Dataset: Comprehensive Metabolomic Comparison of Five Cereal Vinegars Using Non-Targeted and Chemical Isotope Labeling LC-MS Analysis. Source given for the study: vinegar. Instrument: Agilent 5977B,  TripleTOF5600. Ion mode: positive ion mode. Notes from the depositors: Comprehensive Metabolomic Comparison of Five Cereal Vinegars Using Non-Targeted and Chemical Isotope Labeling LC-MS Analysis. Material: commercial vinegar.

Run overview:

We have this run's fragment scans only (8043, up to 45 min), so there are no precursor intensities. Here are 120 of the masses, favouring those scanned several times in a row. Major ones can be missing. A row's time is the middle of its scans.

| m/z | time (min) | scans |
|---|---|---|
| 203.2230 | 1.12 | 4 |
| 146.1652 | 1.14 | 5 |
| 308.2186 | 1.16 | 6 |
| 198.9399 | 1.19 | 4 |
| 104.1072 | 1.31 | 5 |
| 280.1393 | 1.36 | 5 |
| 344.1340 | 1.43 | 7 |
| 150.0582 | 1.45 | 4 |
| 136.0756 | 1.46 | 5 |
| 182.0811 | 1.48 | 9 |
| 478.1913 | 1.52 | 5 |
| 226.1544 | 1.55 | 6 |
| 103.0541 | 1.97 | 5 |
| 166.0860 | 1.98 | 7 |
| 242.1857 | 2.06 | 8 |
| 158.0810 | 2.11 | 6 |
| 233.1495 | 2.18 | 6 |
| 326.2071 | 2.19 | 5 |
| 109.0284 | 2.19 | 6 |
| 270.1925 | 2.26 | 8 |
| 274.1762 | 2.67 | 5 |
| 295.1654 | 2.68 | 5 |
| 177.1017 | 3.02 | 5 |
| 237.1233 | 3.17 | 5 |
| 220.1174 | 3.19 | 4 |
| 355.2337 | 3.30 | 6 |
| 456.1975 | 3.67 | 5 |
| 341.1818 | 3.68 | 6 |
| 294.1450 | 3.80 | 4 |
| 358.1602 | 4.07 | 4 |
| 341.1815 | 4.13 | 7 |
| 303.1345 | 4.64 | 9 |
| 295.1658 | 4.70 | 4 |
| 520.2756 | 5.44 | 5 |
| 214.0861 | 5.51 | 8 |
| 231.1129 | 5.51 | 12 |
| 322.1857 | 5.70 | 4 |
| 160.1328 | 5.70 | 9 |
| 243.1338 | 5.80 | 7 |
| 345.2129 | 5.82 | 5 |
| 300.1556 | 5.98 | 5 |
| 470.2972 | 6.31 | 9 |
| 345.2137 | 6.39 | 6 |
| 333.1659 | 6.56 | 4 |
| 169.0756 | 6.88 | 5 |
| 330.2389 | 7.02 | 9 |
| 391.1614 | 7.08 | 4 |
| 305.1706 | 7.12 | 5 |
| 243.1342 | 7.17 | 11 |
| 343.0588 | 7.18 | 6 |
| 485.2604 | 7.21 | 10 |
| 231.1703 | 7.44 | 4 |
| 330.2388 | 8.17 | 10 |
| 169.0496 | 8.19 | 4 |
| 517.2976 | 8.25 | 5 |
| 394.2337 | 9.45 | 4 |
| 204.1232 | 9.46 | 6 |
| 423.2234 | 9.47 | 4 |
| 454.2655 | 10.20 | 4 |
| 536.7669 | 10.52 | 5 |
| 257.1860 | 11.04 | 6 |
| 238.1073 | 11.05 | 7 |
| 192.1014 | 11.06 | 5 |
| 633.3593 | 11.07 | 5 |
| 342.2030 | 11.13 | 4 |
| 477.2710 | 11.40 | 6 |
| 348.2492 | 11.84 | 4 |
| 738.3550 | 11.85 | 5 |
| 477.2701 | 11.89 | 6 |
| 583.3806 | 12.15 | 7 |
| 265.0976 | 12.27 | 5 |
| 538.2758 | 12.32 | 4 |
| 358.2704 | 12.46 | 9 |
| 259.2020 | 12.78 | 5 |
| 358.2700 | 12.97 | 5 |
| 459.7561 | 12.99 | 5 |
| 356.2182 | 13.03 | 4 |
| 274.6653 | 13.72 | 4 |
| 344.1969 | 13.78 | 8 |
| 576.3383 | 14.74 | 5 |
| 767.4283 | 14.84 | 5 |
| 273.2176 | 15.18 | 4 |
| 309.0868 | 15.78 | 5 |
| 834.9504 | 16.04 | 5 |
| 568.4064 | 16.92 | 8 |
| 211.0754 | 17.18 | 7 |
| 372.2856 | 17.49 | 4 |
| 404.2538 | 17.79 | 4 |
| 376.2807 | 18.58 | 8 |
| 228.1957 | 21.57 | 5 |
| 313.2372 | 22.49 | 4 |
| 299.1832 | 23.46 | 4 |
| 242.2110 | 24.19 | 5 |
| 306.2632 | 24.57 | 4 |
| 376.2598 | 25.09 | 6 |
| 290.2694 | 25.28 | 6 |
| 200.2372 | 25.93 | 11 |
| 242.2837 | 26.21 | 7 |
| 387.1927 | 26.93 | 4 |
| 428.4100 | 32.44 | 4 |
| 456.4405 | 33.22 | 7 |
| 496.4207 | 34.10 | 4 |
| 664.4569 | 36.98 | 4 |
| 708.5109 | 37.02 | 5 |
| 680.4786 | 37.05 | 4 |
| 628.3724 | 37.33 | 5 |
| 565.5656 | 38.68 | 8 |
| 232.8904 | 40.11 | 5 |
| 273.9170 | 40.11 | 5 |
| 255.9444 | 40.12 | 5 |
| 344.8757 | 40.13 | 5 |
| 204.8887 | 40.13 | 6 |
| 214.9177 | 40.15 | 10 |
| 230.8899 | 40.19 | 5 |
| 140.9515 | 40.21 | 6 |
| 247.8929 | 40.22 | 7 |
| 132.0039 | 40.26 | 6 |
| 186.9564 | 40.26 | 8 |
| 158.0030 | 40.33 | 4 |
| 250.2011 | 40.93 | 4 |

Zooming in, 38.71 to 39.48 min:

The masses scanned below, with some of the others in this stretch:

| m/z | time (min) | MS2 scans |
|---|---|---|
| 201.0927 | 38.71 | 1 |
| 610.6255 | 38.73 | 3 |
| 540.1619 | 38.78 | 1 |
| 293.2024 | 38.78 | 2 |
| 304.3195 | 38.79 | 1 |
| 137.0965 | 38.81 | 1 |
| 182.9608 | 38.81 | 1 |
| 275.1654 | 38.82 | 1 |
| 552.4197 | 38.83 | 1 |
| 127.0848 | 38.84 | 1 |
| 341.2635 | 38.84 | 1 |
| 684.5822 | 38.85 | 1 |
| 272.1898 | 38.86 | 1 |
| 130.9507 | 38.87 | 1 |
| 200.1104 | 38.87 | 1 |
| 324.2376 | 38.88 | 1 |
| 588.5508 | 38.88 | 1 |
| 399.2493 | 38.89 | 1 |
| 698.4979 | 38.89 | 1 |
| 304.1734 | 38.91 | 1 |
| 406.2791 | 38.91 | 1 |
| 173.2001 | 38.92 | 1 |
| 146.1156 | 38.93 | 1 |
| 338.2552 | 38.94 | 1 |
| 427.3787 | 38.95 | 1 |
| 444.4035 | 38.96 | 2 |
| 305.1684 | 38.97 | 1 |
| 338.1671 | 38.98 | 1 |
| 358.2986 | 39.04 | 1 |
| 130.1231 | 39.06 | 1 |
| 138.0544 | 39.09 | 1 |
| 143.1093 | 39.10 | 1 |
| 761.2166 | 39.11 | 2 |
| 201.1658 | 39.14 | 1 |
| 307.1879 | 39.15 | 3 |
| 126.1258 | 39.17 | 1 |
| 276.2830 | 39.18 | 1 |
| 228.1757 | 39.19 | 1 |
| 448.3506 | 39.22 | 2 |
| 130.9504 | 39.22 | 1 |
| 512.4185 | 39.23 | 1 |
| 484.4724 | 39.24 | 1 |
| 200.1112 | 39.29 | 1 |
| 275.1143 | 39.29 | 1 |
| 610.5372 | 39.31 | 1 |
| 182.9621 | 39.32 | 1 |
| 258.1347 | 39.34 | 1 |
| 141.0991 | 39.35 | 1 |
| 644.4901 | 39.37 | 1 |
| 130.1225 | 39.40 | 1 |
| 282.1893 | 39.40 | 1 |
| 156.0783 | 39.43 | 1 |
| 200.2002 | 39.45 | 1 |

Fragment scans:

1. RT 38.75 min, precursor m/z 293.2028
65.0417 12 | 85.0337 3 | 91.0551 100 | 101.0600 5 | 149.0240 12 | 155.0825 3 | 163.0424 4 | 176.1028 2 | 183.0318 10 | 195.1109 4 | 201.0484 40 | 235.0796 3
By mass alone: 91.0551 C7H7+.

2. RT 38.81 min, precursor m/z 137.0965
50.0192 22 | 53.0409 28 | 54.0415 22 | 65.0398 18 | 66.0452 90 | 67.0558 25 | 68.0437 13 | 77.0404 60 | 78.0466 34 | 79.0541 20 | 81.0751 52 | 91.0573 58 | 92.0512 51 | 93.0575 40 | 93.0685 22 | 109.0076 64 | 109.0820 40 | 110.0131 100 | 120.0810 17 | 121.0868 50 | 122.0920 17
By mass alone: 79.0541 C6H7+.

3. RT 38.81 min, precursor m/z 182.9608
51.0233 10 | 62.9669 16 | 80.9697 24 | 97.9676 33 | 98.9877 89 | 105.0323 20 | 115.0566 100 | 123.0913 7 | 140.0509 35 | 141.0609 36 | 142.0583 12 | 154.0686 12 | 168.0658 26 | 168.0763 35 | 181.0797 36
Not annotated.

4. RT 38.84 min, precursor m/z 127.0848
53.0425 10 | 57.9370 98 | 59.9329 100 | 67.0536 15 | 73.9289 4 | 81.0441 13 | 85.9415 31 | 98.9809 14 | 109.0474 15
Neutral losses: C2H6O to 81.0441. By mass alone: 81.0441 C4H5N2+, 67.0536 C5H7+.

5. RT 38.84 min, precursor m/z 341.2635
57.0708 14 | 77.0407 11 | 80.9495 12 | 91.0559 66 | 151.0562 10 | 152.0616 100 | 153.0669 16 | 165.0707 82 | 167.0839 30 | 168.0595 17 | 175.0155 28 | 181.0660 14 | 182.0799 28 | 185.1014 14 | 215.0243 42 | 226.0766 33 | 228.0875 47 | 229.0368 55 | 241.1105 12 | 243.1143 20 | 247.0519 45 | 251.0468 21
By mass alone: 57.0708 C4H9+.

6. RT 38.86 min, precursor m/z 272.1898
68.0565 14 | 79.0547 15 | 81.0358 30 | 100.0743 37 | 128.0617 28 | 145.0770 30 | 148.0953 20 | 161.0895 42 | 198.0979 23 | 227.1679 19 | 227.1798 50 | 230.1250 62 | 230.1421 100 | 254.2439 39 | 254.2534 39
Neutral losses: CH3NO to 227.1679. By mass alone: 79.0547 C6H7+.

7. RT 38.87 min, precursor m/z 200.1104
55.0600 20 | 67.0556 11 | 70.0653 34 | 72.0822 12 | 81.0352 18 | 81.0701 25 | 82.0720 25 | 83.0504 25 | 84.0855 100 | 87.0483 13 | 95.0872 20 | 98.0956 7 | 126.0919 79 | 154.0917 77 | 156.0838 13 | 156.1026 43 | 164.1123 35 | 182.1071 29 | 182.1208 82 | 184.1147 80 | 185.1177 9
Best ion formula, uncertain: C10H18NOS+.

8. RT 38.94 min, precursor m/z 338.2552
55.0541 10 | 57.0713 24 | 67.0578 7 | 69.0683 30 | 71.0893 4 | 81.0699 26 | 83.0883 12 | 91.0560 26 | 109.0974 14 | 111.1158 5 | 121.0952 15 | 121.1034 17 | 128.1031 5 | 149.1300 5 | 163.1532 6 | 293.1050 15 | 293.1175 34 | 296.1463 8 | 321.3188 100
By mass alone: 81.0699 C6H9+, 55.0541 C4H7+.

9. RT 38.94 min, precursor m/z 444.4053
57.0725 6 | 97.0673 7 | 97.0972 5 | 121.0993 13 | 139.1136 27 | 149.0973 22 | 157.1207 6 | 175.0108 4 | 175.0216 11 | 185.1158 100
Best ion formula, uncertain: C26H54NO4+. This ion alone may not settle the call.

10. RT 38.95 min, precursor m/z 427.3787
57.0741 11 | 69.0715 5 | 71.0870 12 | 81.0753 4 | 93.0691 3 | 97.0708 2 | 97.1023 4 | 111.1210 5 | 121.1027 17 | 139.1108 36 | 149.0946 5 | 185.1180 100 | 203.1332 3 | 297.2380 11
Likely formula C26H50O4 ([M+H]+, ion C26H51O4+). Confidence 0.91. Likely class: Fatty Acyls. A better scan would help confirm this.
Fragment ions:
m/z 97.1023 C7H13+
m/z 185.1180 C10H17O3+

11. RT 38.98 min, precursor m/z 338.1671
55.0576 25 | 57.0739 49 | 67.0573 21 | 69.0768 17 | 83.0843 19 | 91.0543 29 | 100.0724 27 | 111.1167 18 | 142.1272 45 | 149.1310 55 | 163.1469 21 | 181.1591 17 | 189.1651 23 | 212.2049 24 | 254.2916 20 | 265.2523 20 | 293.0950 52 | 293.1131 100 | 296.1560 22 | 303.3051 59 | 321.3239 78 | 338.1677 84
By mass alone: 111.1167 C8H15+, 91.0543 C7H7+.

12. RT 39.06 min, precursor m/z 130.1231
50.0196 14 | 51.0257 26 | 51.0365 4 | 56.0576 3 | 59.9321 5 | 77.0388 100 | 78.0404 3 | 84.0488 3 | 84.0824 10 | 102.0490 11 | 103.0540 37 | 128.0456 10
Unassigned.

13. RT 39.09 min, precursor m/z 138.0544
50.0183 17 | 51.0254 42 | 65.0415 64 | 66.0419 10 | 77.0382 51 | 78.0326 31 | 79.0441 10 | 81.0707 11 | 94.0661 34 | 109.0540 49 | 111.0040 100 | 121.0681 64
Composition C7H8NO2+; not identified further.

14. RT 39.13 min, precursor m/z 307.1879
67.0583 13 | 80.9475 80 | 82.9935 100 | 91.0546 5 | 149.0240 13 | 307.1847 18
Composition C16H28NaO4+; not identified further. A better scan would help confirm this.

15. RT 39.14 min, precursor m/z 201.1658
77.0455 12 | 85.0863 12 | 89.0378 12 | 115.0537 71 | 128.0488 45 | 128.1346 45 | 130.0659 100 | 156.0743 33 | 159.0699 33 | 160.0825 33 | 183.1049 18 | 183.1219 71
Not annotated.

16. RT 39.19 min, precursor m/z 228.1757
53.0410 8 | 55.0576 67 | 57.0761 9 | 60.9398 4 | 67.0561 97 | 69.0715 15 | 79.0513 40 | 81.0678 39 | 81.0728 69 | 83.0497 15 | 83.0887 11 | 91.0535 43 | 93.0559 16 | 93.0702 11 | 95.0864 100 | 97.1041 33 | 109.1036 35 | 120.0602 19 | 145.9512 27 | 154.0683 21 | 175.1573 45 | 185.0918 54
By mass alone: 95.0864 C7H11+, 93.0702 C7H9+, 91.0535 C7H7+.

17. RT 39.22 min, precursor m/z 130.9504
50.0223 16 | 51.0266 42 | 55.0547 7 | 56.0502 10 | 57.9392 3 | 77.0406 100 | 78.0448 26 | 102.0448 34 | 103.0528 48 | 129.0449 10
Unassigned.

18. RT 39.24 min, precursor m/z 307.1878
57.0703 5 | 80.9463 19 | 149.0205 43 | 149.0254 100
Composition C16H28NaO4+; not identified further.

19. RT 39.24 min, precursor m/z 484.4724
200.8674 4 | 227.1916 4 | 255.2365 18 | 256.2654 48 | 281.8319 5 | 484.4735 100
Best ion formula, uncertain: C30H62NO3+.

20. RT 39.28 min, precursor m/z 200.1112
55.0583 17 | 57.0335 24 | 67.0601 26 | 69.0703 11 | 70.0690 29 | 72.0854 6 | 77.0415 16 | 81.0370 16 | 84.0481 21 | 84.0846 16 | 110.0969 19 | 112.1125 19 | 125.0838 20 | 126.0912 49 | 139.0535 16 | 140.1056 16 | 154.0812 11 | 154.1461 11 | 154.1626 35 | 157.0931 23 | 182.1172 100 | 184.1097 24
By mass alone: 112.1125 C7H14N+, 110.0969 C7H12N+, 69.0703 C5H9+, 57.0335 C3H5O+.

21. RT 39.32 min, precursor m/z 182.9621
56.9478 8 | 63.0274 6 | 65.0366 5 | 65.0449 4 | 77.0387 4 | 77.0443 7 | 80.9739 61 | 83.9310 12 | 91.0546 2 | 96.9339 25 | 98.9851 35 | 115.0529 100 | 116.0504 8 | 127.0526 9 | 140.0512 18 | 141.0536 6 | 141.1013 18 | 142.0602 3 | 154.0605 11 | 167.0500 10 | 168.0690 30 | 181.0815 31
Unknown.

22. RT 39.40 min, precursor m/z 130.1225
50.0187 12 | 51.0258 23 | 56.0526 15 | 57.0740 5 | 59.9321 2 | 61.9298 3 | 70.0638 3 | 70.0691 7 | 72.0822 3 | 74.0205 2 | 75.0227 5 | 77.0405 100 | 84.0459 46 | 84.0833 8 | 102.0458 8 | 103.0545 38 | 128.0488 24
Best ion formula, uncertain: C7H16NO+. This spectrum alone may not be enough to confirm it. Much of the strong signal is not assigned to this ion.

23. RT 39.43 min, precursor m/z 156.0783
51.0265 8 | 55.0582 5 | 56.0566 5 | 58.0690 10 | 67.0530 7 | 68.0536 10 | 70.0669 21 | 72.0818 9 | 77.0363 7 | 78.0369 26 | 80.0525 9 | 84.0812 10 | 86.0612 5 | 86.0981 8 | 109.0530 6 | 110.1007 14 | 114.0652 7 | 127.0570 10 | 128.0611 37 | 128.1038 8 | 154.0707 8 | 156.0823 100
By mass alone: 84.0812 C5H10N+.

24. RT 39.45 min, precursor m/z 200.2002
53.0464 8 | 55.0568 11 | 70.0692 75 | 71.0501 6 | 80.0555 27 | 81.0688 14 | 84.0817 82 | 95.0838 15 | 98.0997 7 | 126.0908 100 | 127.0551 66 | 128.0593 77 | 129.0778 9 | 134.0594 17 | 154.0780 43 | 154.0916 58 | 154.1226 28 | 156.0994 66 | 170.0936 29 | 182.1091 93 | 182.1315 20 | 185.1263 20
By mass alone: 84.0817 C5H10N+, 71.0501 C4H7O+.

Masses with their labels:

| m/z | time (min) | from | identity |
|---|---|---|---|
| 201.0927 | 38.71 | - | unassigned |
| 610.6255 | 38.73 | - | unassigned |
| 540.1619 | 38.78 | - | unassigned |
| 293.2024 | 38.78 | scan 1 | unassigned |
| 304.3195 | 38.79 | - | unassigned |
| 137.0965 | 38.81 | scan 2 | unassigned |
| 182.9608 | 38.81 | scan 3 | unassigned |
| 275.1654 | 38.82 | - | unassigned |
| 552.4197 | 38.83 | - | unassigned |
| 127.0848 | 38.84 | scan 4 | unassigned |
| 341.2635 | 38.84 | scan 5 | unassigned |
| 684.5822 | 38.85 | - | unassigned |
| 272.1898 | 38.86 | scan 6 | unassigned |
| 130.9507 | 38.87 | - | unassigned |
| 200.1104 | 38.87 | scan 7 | tentatively C10H18NOS+ |
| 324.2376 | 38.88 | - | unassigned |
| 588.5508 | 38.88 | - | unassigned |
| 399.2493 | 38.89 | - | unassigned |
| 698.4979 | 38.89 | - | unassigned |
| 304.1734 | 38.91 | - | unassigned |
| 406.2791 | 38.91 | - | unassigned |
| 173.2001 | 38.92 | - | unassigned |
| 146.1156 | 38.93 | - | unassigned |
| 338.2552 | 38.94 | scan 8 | unassigned |
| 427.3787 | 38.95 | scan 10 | probably C26H50O4 [M+H]+ |
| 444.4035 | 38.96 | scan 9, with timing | probably [M+NH4]+ of the molecule that gives 427.3787 (C26H50O4) |
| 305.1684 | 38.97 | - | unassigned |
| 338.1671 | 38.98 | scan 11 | unassigned |
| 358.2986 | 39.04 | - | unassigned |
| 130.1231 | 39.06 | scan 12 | unassigned |
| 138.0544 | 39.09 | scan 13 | probably C7H8NO2+ |
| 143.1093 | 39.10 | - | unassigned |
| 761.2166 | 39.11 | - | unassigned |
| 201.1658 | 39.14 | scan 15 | unassigned |
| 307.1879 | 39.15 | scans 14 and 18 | probably C16H28NaO4+ |
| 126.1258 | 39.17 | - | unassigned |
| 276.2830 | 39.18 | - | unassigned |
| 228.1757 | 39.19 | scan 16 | unassigned |
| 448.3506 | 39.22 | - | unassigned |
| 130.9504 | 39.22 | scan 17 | unassigned |
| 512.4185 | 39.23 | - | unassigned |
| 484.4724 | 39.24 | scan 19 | tentatively C30H62NO3+ |
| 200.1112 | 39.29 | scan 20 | unassigned |
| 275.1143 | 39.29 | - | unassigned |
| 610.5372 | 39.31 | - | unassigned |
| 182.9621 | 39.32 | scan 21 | unassigned |
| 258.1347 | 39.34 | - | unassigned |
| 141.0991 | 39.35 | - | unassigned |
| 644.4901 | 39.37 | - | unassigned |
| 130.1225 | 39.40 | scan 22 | tentatively C7H16NO+ (the spectrum may be mixed) |
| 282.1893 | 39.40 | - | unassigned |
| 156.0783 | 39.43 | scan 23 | unassigned |
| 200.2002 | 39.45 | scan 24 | unassigned |

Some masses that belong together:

- At 38.95 min, 2 masses probably come from one molecule, C26H50O4: 427.3787 [M+H]+ and 444.4035 [M+NH4]+.